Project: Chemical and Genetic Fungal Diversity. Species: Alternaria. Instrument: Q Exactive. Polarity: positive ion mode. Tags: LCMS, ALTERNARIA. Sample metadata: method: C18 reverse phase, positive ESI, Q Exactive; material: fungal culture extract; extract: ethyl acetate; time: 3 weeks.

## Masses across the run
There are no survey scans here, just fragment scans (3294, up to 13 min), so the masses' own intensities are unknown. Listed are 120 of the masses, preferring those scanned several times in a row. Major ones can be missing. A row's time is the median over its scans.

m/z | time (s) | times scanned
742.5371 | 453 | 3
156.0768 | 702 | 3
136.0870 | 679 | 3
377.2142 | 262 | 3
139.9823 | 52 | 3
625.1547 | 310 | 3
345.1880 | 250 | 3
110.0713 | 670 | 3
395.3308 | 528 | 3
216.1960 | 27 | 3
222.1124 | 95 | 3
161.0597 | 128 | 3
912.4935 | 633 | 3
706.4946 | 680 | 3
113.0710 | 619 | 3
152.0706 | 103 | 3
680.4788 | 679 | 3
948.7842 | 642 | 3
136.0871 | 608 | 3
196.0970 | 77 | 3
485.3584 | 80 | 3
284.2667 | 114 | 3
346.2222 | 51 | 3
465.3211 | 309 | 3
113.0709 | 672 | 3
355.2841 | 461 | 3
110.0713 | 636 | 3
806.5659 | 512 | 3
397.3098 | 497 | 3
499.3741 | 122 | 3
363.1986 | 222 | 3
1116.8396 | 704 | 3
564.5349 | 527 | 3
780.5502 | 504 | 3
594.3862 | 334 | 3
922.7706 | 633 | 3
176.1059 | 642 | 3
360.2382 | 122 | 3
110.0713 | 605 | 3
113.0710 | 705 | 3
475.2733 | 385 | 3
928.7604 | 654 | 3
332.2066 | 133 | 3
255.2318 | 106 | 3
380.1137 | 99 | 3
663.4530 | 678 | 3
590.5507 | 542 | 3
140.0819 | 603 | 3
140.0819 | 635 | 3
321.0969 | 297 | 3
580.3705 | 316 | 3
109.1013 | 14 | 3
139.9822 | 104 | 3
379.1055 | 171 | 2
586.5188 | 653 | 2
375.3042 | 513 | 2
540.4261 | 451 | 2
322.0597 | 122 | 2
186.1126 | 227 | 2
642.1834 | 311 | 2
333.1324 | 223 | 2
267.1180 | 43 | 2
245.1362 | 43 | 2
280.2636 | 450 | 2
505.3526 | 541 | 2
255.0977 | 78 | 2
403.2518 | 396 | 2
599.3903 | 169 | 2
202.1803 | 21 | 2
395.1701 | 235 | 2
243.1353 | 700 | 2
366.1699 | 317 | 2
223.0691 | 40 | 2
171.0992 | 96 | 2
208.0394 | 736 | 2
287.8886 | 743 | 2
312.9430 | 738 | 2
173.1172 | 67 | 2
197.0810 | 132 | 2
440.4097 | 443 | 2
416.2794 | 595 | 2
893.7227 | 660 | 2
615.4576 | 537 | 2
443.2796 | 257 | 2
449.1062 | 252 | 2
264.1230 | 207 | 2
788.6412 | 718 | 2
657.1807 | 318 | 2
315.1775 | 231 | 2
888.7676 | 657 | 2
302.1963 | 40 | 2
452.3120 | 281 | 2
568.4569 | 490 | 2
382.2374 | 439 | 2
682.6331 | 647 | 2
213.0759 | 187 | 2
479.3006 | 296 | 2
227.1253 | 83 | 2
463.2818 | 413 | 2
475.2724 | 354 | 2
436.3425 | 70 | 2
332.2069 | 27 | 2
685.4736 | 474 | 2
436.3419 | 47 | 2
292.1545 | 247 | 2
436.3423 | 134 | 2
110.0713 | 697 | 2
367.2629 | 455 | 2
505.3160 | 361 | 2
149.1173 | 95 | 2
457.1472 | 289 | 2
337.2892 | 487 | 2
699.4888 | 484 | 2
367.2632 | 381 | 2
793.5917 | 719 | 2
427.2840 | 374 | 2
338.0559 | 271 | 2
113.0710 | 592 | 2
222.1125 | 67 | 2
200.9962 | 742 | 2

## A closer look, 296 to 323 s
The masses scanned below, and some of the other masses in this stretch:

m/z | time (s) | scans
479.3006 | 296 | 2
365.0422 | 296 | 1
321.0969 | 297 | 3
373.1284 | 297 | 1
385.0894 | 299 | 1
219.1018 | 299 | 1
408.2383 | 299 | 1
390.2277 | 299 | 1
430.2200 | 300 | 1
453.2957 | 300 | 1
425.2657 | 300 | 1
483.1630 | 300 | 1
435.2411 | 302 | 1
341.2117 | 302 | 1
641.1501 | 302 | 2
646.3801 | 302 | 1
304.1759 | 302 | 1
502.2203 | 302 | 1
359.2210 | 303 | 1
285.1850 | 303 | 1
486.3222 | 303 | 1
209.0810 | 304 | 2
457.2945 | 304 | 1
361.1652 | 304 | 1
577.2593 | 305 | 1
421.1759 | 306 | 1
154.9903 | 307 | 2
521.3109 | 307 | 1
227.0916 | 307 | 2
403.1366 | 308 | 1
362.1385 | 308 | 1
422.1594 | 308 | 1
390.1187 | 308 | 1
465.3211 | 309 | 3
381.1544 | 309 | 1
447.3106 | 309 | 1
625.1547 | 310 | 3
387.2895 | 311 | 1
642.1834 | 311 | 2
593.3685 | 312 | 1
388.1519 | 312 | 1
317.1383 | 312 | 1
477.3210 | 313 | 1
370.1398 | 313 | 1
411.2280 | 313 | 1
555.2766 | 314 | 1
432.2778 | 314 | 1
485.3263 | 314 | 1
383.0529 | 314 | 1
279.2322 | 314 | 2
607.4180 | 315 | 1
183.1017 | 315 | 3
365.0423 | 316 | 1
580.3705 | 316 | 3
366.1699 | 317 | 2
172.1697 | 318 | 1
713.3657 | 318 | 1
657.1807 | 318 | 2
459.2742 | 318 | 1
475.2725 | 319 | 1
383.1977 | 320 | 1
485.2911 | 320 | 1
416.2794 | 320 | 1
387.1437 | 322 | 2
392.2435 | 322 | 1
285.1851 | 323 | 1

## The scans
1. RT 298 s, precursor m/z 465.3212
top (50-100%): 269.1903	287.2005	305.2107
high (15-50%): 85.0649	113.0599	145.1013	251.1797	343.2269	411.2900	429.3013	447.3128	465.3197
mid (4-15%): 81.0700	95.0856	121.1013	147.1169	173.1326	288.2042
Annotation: Composition C27H45O6+; not identified further. Likely class: Steroids and steroid derivatives.
Peak formulas, by exact mass:
- m/z 81.0700 C6H9+
- m/z 85.0649 C5H9O+
- m/z 95.0856 C7H11+
- m/z 113.0599 C6H9O2+
- m/z 121.1013 C9H13+
- m/z 145.1013 C11H13+
- m/z 147.1169 C11H15+
- m/z 173.1326 C13H17+
- m/z 251.1797 C19H23+
- m/z 287.2005 C19H27O2+
- m/z 305.2107 C19H29O3+
- m/z 411.2900 C27H39O3+
- m/z 429.3013 C27H41O4+
- m/z 465.3197 precursor

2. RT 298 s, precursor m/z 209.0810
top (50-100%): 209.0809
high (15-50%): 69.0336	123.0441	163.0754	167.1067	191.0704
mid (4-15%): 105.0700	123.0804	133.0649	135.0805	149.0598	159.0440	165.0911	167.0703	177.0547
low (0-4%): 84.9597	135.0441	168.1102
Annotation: Composition C11H13O4+; not identified further.
Peak formulas, by exact mass:
- m/z 69.0336 C4H5O+
- m/z 105.0700 C8H9+
- m/z 123.0441 C7H7O2+
- m/z 123.0804 C8H11O+
- m/z 133.0649 C9H9O+
- m/z 135.0441 C8H7O2+
- m/z 135.0805 C9H11O+
- m/z 149.0598 C9H9O2+
- m/z 159.0440 C10H7O2+
- m/z 163.0754 C10H11O2+
- m/z 165.0911 C10H13O2+
- m/z 167.0703 C9H11O3+
- m/z 177.0547 C10H9O3+
- m/z 191.0704 C11H11O3+
- m/z 209.0809 precursor

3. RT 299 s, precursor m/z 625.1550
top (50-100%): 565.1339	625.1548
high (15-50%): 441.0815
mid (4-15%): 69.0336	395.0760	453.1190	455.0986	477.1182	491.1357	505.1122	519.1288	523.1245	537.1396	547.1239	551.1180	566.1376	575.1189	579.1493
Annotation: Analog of Blennolide H (COC(=O)C1(C2OC(=O)CC2C)CC(=O)c2c(ccc(-c3ccc4c(c3O)C(=O)CC(C(=O)OC)(C3OC(=O)CC3C)O4)c2O)O1); mass difference -14.0157, -CH2. (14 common, 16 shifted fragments) Ion C31H29O14+, neutral C31H28O14. Probably one CH2 fewer (demethylated form or lower homolog); the site is not known. The formula is firmer than the structure.
Peak formulas, by exact mass:
- m/z 395.0760 C21H15O8+
- m/z 441.0815 C22H17O10+
- m/z 453.1190 C24H21O9+
- m/z 455.0986 C23H19O10+
- m/z 477.1182 C26H21O9+
- m/z 505.1122 C27H21O10+
- m/z 519.1288 C28H23O10+
- m/z 523.1245 C27H23O11+
- m/z 537.1396 C28H25O11+
- m/z 547.1239 C29H23O11+
- m/z 551.1180 C28H23O12+
- m/z 565.1339 C29H25O12+
- m/z 575.1189 C30H23O12+
- m/z 579.1493 C30H27O12+
- m/z 625.1548 precursor

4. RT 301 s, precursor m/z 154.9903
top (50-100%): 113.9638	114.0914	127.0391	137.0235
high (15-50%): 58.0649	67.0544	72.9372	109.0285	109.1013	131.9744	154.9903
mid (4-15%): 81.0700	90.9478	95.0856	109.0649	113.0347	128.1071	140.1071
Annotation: Likely iron adduct ion: FeC4H7N2O+. This scan alone may not settle the call.

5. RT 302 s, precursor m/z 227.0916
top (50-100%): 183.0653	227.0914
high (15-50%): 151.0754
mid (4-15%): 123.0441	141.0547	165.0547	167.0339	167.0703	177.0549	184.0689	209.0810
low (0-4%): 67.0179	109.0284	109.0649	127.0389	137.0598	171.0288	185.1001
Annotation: C11H15O5+; most likely C11H14O5 as [M+H]+. No structure assigned.
Structure candidates for C11H14O5 [M+H]+, most likely first:
- pyrenocine B, COc1cc(=O)oc(C)c1C(=O)CC(C)O: 0.21
- Isochlamydosporol, COc1cc(=O)oc2c1C(O)OC(C)C2C: 0.09
- not listed: 0.70
Peak formulas, by exact mass:
- m/z 123.0441 C7H7O2+
- m/z 141.0547 C7H9O3+
- m/z 151.0754 C9H11O2+
- m/z 165.0547 C9H9O3+
- m/z 167.0339 C8H7O4+
- m/z 167.0703 C9H11O3+
- m/z 177.0549 C10H9O3+
- m/z 183.0653 C9H11O4+
- m/z 209.0810 C11H13O4+
- m/z 227.0914 precursor

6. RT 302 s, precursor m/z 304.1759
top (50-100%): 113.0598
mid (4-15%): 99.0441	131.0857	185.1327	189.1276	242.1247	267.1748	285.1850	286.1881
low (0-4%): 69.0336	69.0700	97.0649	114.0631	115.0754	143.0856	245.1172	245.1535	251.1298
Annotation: Tentatively C=C(C)C(=O)OCCOCCOCCOC(=O)C(=C)C (C14H22O6, [M+NH4]+). This scan alone may not settle the call.
Structure candidates for C14H22O6 [M+NH4]+, most likely first:
- C=C(C)C(=O)OCCOCCOCCOC(=O)C(=C)C: 0.58
- not listed: 0.42
Peak formulas, by exact mass:
- m/z 99.0441 C5H7O2+
- m/z 113.0598 C6H9O2+
- m/z 131.0857 C10H11+
- m/z 189.1276 C13H17O+

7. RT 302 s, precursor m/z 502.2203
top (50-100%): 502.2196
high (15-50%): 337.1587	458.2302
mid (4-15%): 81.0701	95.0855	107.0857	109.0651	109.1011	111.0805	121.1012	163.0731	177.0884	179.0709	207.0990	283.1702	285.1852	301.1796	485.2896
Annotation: Tentative composition C28H33NNaO6+. This ion alone may not settle the call.
Peak formulas, by exact mass:
- m/z 81.0701 C6H9+
- m/z 95.0855 C7H11+
- m/z 107.0857 C8H11+
- m/z 109.0651 C7H9O+
- m/z 109.1011 C8H13+
- m/z 111.0805 C7H11O+
- m/z 121.1012 C9H13+
- m/z 163.0731 C8H12NaO2+
- m/z 177.0884 C9H14NaO2+
- m/z 179.0709 C10H11O3+
- m/z 207.0990 C10H16NaO3+
- m/z 283.1702 C19H23O2+
- m/z 285.1852 C19H25O2+
- m/z 301.1796 C19H25O3+
- m/z 337.1587 C25H21O+
- m/z 458.2302 C27H33NNaO4+
- m/z 502.2196 precursor

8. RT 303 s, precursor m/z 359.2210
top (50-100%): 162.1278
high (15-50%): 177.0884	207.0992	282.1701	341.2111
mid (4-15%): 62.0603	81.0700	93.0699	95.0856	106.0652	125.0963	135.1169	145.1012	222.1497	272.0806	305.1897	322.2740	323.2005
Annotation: Tentative composition C22H31O4+. This scan alone may not settle the call. Much of the strong signal is not assigned to this ion.

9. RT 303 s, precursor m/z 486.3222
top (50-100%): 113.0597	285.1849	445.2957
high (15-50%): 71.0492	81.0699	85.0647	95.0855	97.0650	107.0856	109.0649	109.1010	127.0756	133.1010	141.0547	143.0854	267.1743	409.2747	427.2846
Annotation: Tentative composition C29H44NO5+.
Peak formulas, by exact mass:
- m/z 71.0492 C4H7O+
- m/z 81.0699 C6H9+
- m/z 85.0647 C5H9O+
- m/z 95.0855 C7H11+
- m/z 97.0650 C6H9O+
- m/z 107.0856 C8H11+
- m/z 109.0649 C7H9O+
- m/z 109.1010 C8H13+
- m/z 113.0597 C6H9O2+
- m/z 127.0756 C7H11O2+
- m/z 133.1010 C10H13+
- m/z 141.0547 C7H9O3+
- m/z 143.0854 C11H11+
- m/z 267.1743 C19H23O+
- m/z 285.1849 C19H25O2+
- m/z 409.2747 C27H37O3+
- m/z 427.2846 C27H39O4+
- m/z 445.2957 C27H41O5+

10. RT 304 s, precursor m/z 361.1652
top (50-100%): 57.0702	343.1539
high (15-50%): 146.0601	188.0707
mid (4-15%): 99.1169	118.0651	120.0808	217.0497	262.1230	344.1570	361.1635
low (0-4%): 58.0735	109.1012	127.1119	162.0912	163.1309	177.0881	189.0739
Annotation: Neutral losses: H2O to 343.1539. Fragments with one fitting formula: 120.0808 C8H10N+, 118.0651 C8H8N+, 99.1169 C7H15+, 57.0702 C4H9+. Tentative formulas, best first: C18H27ClN2NaO2+ 0.19.

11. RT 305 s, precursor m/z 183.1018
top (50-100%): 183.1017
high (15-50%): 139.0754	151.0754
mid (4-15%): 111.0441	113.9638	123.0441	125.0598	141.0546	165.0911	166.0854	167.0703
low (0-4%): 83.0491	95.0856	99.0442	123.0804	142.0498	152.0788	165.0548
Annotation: C10H15O3+; most likely C10H14O3 as [M+H]+. No structure assigned.
Peak formulas, by exact mass:
- m/z 83.0491 C5H7O+
- m/z 95.0856 C7H11+
- m/z 99.0442 C5H7O2+
- m/z 111.0441 C6H7O2+
- m/z 123.0441 C7H7O2+
- m/z 123.0804 C8H11O+
- m/z 125.0598 C7H9O2+
- m/z 139.0754 C8H11O2+
- m/z 141.0546 C7H9O3+
- m/z 151.0754 C9H11O2+
- m/z 165.0911 C10H13O2+
- m/z 167.0703 C9H11O3+
- m/z 183.1017 precursor

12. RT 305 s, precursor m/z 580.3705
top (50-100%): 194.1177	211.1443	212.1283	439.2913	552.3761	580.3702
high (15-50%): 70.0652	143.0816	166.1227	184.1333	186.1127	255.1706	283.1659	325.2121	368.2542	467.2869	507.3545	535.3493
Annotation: C29H50N5O7+; most likely C29H49N5O7 as [M+H]+. No structure assigned. Likely class: Peptidomimetics.
Peak formulas, by exact mass:
- m/z 70.0652 C4H8N+
- m/z 143.0816 C6H11N2O2+
- m/z 166.1227 C10H16NO+
- m/z 184.1333 C10H18NO2+
- m/z 186.1127 C9H16NO3+
- m/z 194.1177 C11H16NO2+
- m/z 211.1443 C11H19N2O2+
- m/z 212.1283 C11H18NO3+
- m/z 255.1706 C13H23N2O3+
- m/z 283.1659 C14H23N2O4+
- m/z 325.2121 C17H29N2O4+
- m/z 368.2542 C19H34N3O4+
- m/z 439.2913 C22H39N4O5+
- m/z 467.2869 C23H39N4O6+
- m/z 507.3545 C27H47N4O5+
- m/z 535.3493 C28H47N4O6+
- m/z 552.3761 C28H50N5O6+
- m/z 580.3702 precursor

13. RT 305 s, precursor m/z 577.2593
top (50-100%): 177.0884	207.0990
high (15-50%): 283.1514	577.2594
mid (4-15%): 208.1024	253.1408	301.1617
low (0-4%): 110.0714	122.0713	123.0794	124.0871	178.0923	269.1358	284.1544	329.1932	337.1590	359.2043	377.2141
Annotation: Not annotated.

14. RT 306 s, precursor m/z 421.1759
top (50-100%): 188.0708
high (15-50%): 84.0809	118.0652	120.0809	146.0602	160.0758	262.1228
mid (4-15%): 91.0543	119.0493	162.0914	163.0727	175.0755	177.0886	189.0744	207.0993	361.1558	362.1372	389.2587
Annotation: C24H25N2O5+; most likely C24H24N2O5 as [M+H]+. No structure assigned.
Structure candidates for C24H24N2O5 [M+H]+, most likely first:
- COc1cc2c(cc1OC)CC(=O)N(CC(=O)c1ccc3c(c1)CCN3C(C)=O)C=C2: 0.31
- COc1c2c(cc3c1OCO3)CCN(C)C(C(=O)c1ccc3c(c1)CCN3C(C)=O)=C2: 0.05
- not listed: 0.64
Peak formulas, by exact mass:
- m/z 84.0809 C5H10N+
- m/z 91.0543 C7H7+
- m/z 118.0652 C8H8N+
- m/z 119.0493 C8H7O+
- m/z 120.0809 C8H10N+
- m/z 146.0602 C9H8NO+
- m/z 160.0758 C10H10NO+
- m/z 162.0914 C10H12NO+
- m/z 175.0755 C11H11O2+
- m/z 188.0708 C11H10NO2+
- m/z 262.1228 C18H16NO+
- m/z 361.1558 C22H21N2O3+

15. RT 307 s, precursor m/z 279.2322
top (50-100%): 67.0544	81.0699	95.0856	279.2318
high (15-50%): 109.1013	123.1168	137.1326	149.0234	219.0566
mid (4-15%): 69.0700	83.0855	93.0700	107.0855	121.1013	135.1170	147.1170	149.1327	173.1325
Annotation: Composition C18H31O2+; not identified further. Likely class: Fatty Acyls.
Peak formulas, by exact mass:
- m/z 67.0544 C5H7+
- m/z 69.0700 C5H9+
- m/z 81.0699 C6H9+
- m/z 83.0855 C6H11+
- m/z 93.0700 C7H9+
- m/z 95.0856 C7H11+
- m/z 107.0855 C8H11+
- m/z 109.1013 C8H13+
- m/z 121.1013 C9H13+
- m/z 123.1168 C9H15+
- m/z 135.1170 C10H15+
- m/z 137.1326 C10H17+
- m/z 147.1170 C11H15+
- m/z 149.1327 C11H17+
- m/z 279.2318 precursor

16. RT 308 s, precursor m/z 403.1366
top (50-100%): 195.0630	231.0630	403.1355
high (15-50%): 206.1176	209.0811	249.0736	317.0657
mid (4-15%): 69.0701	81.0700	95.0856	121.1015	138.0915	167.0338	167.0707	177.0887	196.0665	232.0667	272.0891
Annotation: Tentative composition C19H24NaO8+.
Peak formulas, by exact mass:
- m/z 69.0701 C5H9+
- m/z 81.0700 C6H9+
- m/z 95.0856 C7H11+
- m/z 121.1015 C9H13+
- m/z 167.0338 C8H7O4+
- m/z 167.0707 C9H11O3+
- m/z 177.0887 C9H14NaO2+
- m/z 195.0630 C8H12NaO4+
- m/z 209.0811 C11H13O4+
- m/z 231.0630 C11H12NaO4+
- m/z 249.0736 C11H14NaO5+
- m/z 403.1355 precursor

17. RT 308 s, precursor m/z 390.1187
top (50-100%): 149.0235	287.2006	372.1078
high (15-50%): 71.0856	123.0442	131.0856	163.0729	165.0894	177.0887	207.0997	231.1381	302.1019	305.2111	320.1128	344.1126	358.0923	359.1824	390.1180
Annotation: Tentative composition C19H20NO8+.
Peak formulas, by exact mass:
- m/z 71.0856 C5H11+
- m/z 123.0442 C7H7O2+
- m/z 131.0856 C10H11+
- m/z 149.0235 C8H5O3+
- m/z 302.1019 C16H16NO5+
- m/z 320.1128 C16H18NO6+
- m/z 344.1126 C18H18NO6+
- m/z 358.0923 C18H16NO7+
- m/z 372.1078 C19H18NO7+
- m/z 390.1180 precursor

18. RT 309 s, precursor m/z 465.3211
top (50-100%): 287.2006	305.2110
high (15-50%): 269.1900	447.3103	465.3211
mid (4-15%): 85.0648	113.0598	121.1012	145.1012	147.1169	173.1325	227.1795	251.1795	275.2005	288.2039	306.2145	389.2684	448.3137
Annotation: Composition C27H45O6+; not identified further. Likely class: Steroids and steroid derivatives.
Peak formulas, by exact mass:
- m/z 85.0648 C5H9O+
- m/z 113.0598 C6H9O2+
- m/z 121.1012 C9H13+
- m/z 145.1012 C11H13+
- m/z 147.1169 C11H15+
- m/z 173.1325 C13H17+
- m/z 227.1795 C17H23+
- m/z 251.1795 C19H23+
- m/z 275.2005 C18H27O2+
- m/z 287.2006 C19H27O2+
- m/z 305.2110 C19H29O3+
- m/z 389.2684 C24H37O4+
- m/z 447.3103 C27H43O5+
- m/z 465.3211 precursor

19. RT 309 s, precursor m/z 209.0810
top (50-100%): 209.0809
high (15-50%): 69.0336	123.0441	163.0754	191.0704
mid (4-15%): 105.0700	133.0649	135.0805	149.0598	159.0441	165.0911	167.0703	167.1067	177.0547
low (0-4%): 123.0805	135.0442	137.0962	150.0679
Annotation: Composition C11H13O4+; not identified further.
Peak formulas, by exact mass:
- m/z 69.0336 C4H5O+
- m/z 105.0700 C8H9+
- m/z 123.0441 C7H7O2+
- m/z 123.0805 C8H11O+
- m/z 133.0649 C9H9O+
- m/z 135.0442 C8H7O2+
- m/z 135.0805 C9H11O+
- m/z 137.0962 C9H13O+
- m/z 149.0598 C9H9O2+
- m/z 159.0441 C10H7O2+
- m/z 163.0754 C10H11O2+
- m/z 165.0911 C10H13O2+
- m/z 167.0703 C9H11O3+
- m/z 177.0547 C10H9O3+
- m/z 191.0704 C11H11O3+
- m/z 209.0809 precursor

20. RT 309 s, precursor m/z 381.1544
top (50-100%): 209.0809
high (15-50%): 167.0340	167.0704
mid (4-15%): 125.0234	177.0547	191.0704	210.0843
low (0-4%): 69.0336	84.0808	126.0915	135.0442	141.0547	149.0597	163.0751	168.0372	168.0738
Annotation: Tentative composition C19H25O8+.
Structure candidates for C19H24O8 [M+H]+, most likely first:
- Sargassopenilline B, CC(=O)OC1CCC(C)OC12OCc1c(cc(O)c(C)c1O)C2OC(C)=O: 0.11
- 1,2-bis(4-hydroxy-3,5-dimethoxyphenyl)propane-1,3-diol, COc1cc(C(O)C(CO)c2cc(OC)c(O)c(OC)c2)cc(OC)c1O: 0.06
- Dihydrohypothemycin, COc1cc(O)c2c(c1)C1OC1CC(O)C(O)C(=O)CCCC(C)OC2=O: 0.05
- COc1cc(CO)ccc1OC(CO)C(O)c1cc(OC)c(O)c(OC)c1: 0.03
- not listed: 0.75
Peak formulas, by exact mass:
- m/z 125.0234 C6H5O3+
- m/z 167.0340 C8H7O4+
- m/z 167.0704 C9H11O3+
- m/z 177.0547 C10H9O3+
- m/z 191.0704 C11H11O3+
- m/z 209.0809 C11H13O4+

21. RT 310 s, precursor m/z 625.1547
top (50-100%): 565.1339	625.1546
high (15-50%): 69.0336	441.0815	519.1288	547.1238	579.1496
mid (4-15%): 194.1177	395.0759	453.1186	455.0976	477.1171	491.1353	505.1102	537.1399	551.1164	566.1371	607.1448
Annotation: Level 3: related to the [M+H]+ ion of Blennolide H, COC(=O)C1(C2OC(=O)CC2C)CC(=O)c2c(ccc(-c3ccc4c(c3O)C(=O)CC(C(=O)OC)(C3OC(=O)CC3C)O4)c2O)O1, with -CH2 (-14.0157 Da). 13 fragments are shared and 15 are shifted. Formula C31H28O14, [M+H]+. The formula is firmer than the structure.
Peak formulas, by exact mass:
- m/z 395.0759 C21H15O8+
- m/z 441.0815 C22H17O10+
- m/z 453.1186 C24H21O9+
- m/z 455.0976 C23H19O10+
- m/z 477.1171 C26H21O9+
- m/z 491.1353 C27H23O9+
- m/z 519.1288 C28H23O10+
- m/z 537.1399 C28H25O11+
- m/z 547.1238 C29H23O11+
- m/z 565.1339 C29H25O12+
- m/z 579.1496 C30H27O12+
- m/z 607.1448 C31H27O13+
- m/z 625.1546 precursor

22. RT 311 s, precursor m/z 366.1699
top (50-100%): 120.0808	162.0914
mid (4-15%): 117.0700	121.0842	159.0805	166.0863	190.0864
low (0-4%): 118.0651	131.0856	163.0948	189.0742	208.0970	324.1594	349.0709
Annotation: Tentative composition C22H24NO4+.
Peak formulas, by exact mass:
- m/z 117.0700 C9H9+
- m/z 120.0808 C8H10N+
- m/z 159.0805 C11H11O+
- m/z 162.0914 C10H12NO+
- m/z 166.0863 C9H12NO2+
- m/z 190.0864 C11H12NO2+

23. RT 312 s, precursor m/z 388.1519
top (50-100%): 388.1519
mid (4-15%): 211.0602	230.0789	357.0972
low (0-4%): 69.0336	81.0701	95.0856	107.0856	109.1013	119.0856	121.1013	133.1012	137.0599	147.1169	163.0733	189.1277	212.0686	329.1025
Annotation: Tentative composition C22H23NNaO4+.
Peak formulas, by exact mass:
- m/z 69.0336 C4H5O+
- m/z 81.0701 C6H9+
- m/z 95.0856 C7H11+
- m/z 107.0856 C8H11+
- m/z 109.1013 C8H13+
- m/z 119.0856 C9H11+
- m/z 121.1013 C9H13+
- m/z 133.1012 C10H13+
- m/z 137.0599 C8H9O2+
- m/z 147.1169 C11H15+
- m/z 163.0733 C8H12NaO2+
- m/z 189.1277 C13H17O+
- m/z 211.0602 C11H10NNaO2+•
- m/z 212.0686 C11H11NNaO2+
- m/z 230.0789 C11H13NNaO3+
- m/z 329.1025 C19H16NNaO3+•
- m/z 388.1519 precursor

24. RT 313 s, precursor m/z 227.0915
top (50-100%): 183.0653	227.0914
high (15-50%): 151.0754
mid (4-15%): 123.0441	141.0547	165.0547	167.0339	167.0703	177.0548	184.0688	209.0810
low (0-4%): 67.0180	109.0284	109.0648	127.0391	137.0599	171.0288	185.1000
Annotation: C11H15O5+; most likely C11H14O5 as [M+H]+. No structure assigned.
Structure candidates for C11H14O5 [M+H]+, most likely first:
- pyrenocine B, COc1cc(=O)oc(C)c1C(=O)CC(C)O: 0.21
- Isochlamydosporol, COc1cc(=O)oc2c1C(O)OC(C)C2C: 0.09
- not listed: 0.70
Peak formulas, by exact mass:
- m/z 123.0441 C7H7O2+
- m/z 141.0547 C7H9O3+
- m/z 151.0754 C9H11O2+
- m/z 165.0547 C9H9O3+
- m/z 167.0339 C8H7O4+
- m/z 167.0703 C9H11O3+
- m/z 177.0548 C10H9O3+
- m/z 183.0653 C9H11O4+
- m/z 209.0810 C11H13O4+
- m/z 227.0914 precursor

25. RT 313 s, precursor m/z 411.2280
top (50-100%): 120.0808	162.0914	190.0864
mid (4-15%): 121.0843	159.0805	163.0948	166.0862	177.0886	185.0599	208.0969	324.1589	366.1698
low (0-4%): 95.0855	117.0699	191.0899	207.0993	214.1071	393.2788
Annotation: Composition C24H31N2O4+; not identified further. Likely class: Carboxylic acids and derivatives.
Peak formulas, by exact mass:
- m/z 120.0808 C8H10N+
- m/z 159.0805 C11H11O+
- m/z 162.0914 C10H12NO+
- m/z 166.0862 C9H12NO2+
- m/z 185.0599 C12H9O2+
- m/z 190.0864 C11H12NO2+
- m/z 208.0969 C11H14NO3+
- m/z 324.1589 C20H22NO3+
- m/z 366.1698 C22H24NO4+

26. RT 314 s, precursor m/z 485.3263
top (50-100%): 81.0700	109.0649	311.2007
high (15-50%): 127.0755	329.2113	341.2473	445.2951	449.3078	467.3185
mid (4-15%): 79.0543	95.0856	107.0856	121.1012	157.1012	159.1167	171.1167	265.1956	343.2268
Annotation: Composition C30H45O5+; not identified further.
Peak formulas, by exact mass:
- m/z 79.0543 C6H7+
- m/z 81.0700 C6H9+
- m/z 95.0856 C7H11+
- m/z 107.0856 C8H11+
- m/z 109.0649 C7H9O+
- m/z 121.1012 C9H13+
- m/z 127.0755 C7H11O2+
- m/z 157.1012 C12H13+
- m/z 159.1167 C12H15+
- m/z 171.1167 C13H15+
- m/z 265.1956 C20H25+
- m/z 311.2007 C21H27O2+
- m/z 329.2113 C21H29O3+
- m/z 341.2473 C23H33O2+
- m/z 343.2268 C22H31O3+
- m/z 445.2951 C27H41O5+

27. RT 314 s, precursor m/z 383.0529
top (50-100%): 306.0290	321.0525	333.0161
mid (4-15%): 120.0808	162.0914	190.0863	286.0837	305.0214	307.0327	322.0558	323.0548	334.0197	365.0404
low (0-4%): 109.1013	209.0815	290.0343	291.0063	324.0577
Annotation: Formula C17H15ClO8, ion [M+H]+. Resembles 3-chloro-6-hydroxy-2-(4-hydroxy-2-methoxy-6-methoxycarbonylphenoxy)-4-methylbenzoic acid (COC(=O)c1cc(O)cc(OC)c1Oc1c(Cl)c(C)cc(O)c1C(=O)O) but not peak for peak; possibly an isomer. Compound class: Benzenoids > Benzene and substituted derivatives.
Peak formulas, by exact mass:
- m/z 286.0837 C16H14O5+•
- m/z 291.0063 C14H8ClO5+
- m/z 305.0214 C15H10ClO5+
- m/z 306.0290 C15H11ClO5+•
- m/z 321.0525 C16H14ClO5+
- m/z 333.0161 C16H10ClO6+

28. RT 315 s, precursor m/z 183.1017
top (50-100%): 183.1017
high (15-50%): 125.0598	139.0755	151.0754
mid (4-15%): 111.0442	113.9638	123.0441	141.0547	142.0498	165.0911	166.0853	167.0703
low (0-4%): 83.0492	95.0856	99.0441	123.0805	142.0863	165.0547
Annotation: Composition C10H15O3+; not identified further.
Peak formulas, by exact mass:
- m/z 83.0492 C5H7O+
- m/z 95.0856 C7H11+
- m/z 99.0441 C5H7O2+
- m/z 111.0442 C6H7O2+
- m/z 123.0441 C7H7O2+
- m/z 123.0805 C8H11O+
- m/z 125.0598 C7H9O2+
- m/z 139.0755 C8H11O2+
- m/z 141.0547 C7H9O3+
- m/z 151.0754 C9H11O2+
- m/z 165.0911 C10H13O2+
- m/z 167.0703 C9H11O3+
- m/z 183.1017 precursor

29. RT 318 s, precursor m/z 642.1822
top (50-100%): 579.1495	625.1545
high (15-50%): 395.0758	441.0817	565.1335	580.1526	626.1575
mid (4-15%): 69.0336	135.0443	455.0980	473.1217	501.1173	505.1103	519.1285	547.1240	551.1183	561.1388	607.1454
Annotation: Appears at about the same time as scan 21, and the two masses fit one molecule, C31H28O14, as [M+H]+ there and [M+NH4]+ here. The ion is then C31H32NO14+.
Peak formulas, by exact mass:
- m/z 69.0336 C4H5O+
- m/z 135.0443 C8H7O2+
- m/z 395.0758 C21H15O8+
- m/z 441.0817 C22H17O10+
- m/z 455.0980 C23H19O10+
- m/z 473.1217 C27H21O8+
- m/z 501.1173 C28H21O9+
- m/z 519.1285 C28H23O10+
- m/z 547.1240 C29H23O11+
- m/z 551.1183 C28H23O12+
- m/z 561.1388 C30H25O11+
- m/z 565.1335 C29H25O12+
- m/z 579.1495 C30H27O12+
- m/z 607.1454 C31H27O13+
- m/z 625.1545 C31H29O14+

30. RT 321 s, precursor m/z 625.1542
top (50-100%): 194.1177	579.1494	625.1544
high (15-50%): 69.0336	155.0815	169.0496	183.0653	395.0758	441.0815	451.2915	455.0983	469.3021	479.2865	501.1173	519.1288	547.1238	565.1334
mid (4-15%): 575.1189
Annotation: C31H29O14+; most likely C31H28O14 as [M+H]+. No structure assigned.
Peak formulas, by exact mass:
- m/z 69.0336 C4H5O+
- m/z 169.0496 C8H9O4+
- m/z 183.0653 C9H11O4+
- m/z 395.0758 C21H15O8+
- m/z 441.0815 C22H17O10+
- m/z 455.0983 C23H19O10+
- m/z 501.1173 C28H21O9+
- m/z 519.1288 C28H23O10+
- m/z 547.1238 C29H23O11+
- m/z 565.1334 C29H25O12+
- m/z 575.1189 C30H23O12+
- m/z 579.1494 C30H27O12+
- m/z 625.1544 precursor

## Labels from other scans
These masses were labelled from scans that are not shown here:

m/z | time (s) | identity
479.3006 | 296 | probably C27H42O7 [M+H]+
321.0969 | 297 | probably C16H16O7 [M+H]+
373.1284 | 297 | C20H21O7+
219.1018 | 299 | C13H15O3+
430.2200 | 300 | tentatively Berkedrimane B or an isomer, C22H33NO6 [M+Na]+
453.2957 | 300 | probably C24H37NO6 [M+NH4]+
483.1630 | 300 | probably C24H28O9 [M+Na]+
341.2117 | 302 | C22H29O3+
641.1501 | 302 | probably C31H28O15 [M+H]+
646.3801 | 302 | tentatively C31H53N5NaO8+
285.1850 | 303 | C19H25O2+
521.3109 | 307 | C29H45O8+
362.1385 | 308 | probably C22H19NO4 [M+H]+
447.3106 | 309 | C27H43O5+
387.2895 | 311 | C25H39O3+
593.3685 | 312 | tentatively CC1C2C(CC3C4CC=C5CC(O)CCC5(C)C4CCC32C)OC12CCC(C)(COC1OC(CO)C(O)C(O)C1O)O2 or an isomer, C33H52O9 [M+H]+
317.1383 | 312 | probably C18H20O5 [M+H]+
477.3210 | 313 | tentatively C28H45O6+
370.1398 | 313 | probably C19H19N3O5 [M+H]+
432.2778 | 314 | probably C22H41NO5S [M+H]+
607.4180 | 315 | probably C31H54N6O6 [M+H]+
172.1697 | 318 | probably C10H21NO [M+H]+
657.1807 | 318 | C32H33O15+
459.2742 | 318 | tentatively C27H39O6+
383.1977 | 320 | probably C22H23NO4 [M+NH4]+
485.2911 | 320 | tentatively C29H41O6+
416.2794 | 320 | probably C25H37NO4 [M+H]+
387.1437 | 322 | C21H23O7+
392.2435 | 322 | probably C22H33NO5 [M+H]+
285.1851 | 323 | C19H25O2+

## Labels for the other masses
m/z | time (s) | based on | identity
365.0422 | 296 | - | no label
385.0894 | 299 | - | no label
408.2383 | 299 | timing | probably [M+H]+ of the molecule that gives 430.2200 (tentatively Berkedrimane B or an isomer)
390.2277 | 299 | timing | probably [M+H-H2O]+ of the molecule that gives 430.2200 (tentatively Berkedrimane B or an isomer)
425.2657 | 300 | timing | probably [M+NH4]+ of the molecule that gives 430.2200 (tentatively Berkedrimane B or an isomer)
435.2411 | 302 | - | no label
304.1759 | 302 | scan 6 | tentatively C=C(C)C(=O)OCCOCCOCCOC(=O)C(=C)C, C14H22O6 [M+NH4]+, usually a lab contaminant
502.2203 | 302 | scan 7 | tentatively C28H33NNaO6+
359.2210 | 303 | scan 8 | tentatively C22H31O4+ (the spectrum may be mixed)
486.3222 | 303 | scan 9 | tentatively C29H44NO5+
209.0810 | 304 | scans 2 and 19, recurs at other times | C11H13O4+ (perhaps background, or a peak's tail)
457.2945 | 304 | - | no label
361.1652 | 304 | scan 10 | no label
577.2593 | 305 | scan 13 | no label
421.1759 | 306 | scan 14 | probably C24H24N2O5 [M+H]+
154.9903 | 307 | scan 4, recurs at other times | probably an iron adduct ion (perhaps background, or a peak's tail)
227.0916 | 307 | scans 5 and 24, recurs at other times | probably C11H14O5 [M+H]+ (perhaps background, or a peak's tail)
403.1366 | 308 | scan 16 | tentatively C19H24NaO8+
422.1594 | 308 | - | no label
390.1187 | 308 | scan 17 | tentatively C19H20NO8+
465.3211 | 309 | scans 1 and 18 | C27H45O6+
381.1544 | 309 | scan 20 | tentatively C19H25O8+
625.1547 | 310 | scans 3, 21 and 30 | probably C31H28O14 [M+H]+
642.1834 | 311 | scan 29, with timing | probably [M+NH4]+ of the molecule that gives 625.1547 (C31H28O14)
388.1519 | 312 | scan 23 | tentatively C22H23NNaO4+
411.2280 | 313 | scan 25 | C24H31N2O4+
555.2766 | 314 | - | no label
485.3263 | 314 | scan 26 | C30H45O5+
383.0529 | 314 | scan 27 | tentatively 3-chloro-6-hydroxy-2-(4-hydroxy-2-methoxy-6-methoxycarbonylphenoxy)-4-methylbenzoic acid or an isomer, C17H15ClO8 [M+H]+
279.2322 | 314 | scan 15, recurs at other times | C18H31O2+ (perhaps background, or a peak's tail)
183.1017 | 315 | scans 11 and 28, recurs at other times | probably C10H14O3 [M+H]+ (perhaps background, or a peak's tail)
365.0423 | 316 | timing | probably [M+H-H2O]+ of the molecule that gives 383.0529 (C17H15ClO8)
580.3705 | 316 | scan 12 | probably C29H49N5O7 [M+H]+
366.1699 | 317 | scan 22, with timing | probably [M+H]+ of the molecule that gives 383.1977 (C22H23NO4)
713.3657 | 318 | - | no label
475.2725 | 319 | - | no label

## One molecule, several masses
- At 300 s, 4 masses probably come from one molecule, tentatively Berkedrimane B or an isomer (C22H33NO6): 430.2200 [M+Na]+, 408.2383 [M+H]+, 425.2657 [M+NH4]+ and 390.2277 [M+H-H2O]+.
- At 310 s, 2 masses probably come from one molecule, C31H28O14: 625.1547 [M+H]+ and 642.1834 [M+NH4]+.
- At 314 s, 2 masses probably come from one molecule, tentatively 3-chloro-6-hydroxy-2-(4-hydroxy-2-methoxy-6-methoxycarbonylphenoxy)-4-methylbenzoic acid or an isomer (C17H15ClO8): 383.0529 [M+H]+ and 365.0423 [M+H-H2O]+.
- At 320 s, 2 masses probably come from one molecule, C22H23NO4: 383.1977 [M+NH4]+ and 366.1699 [M+H]+.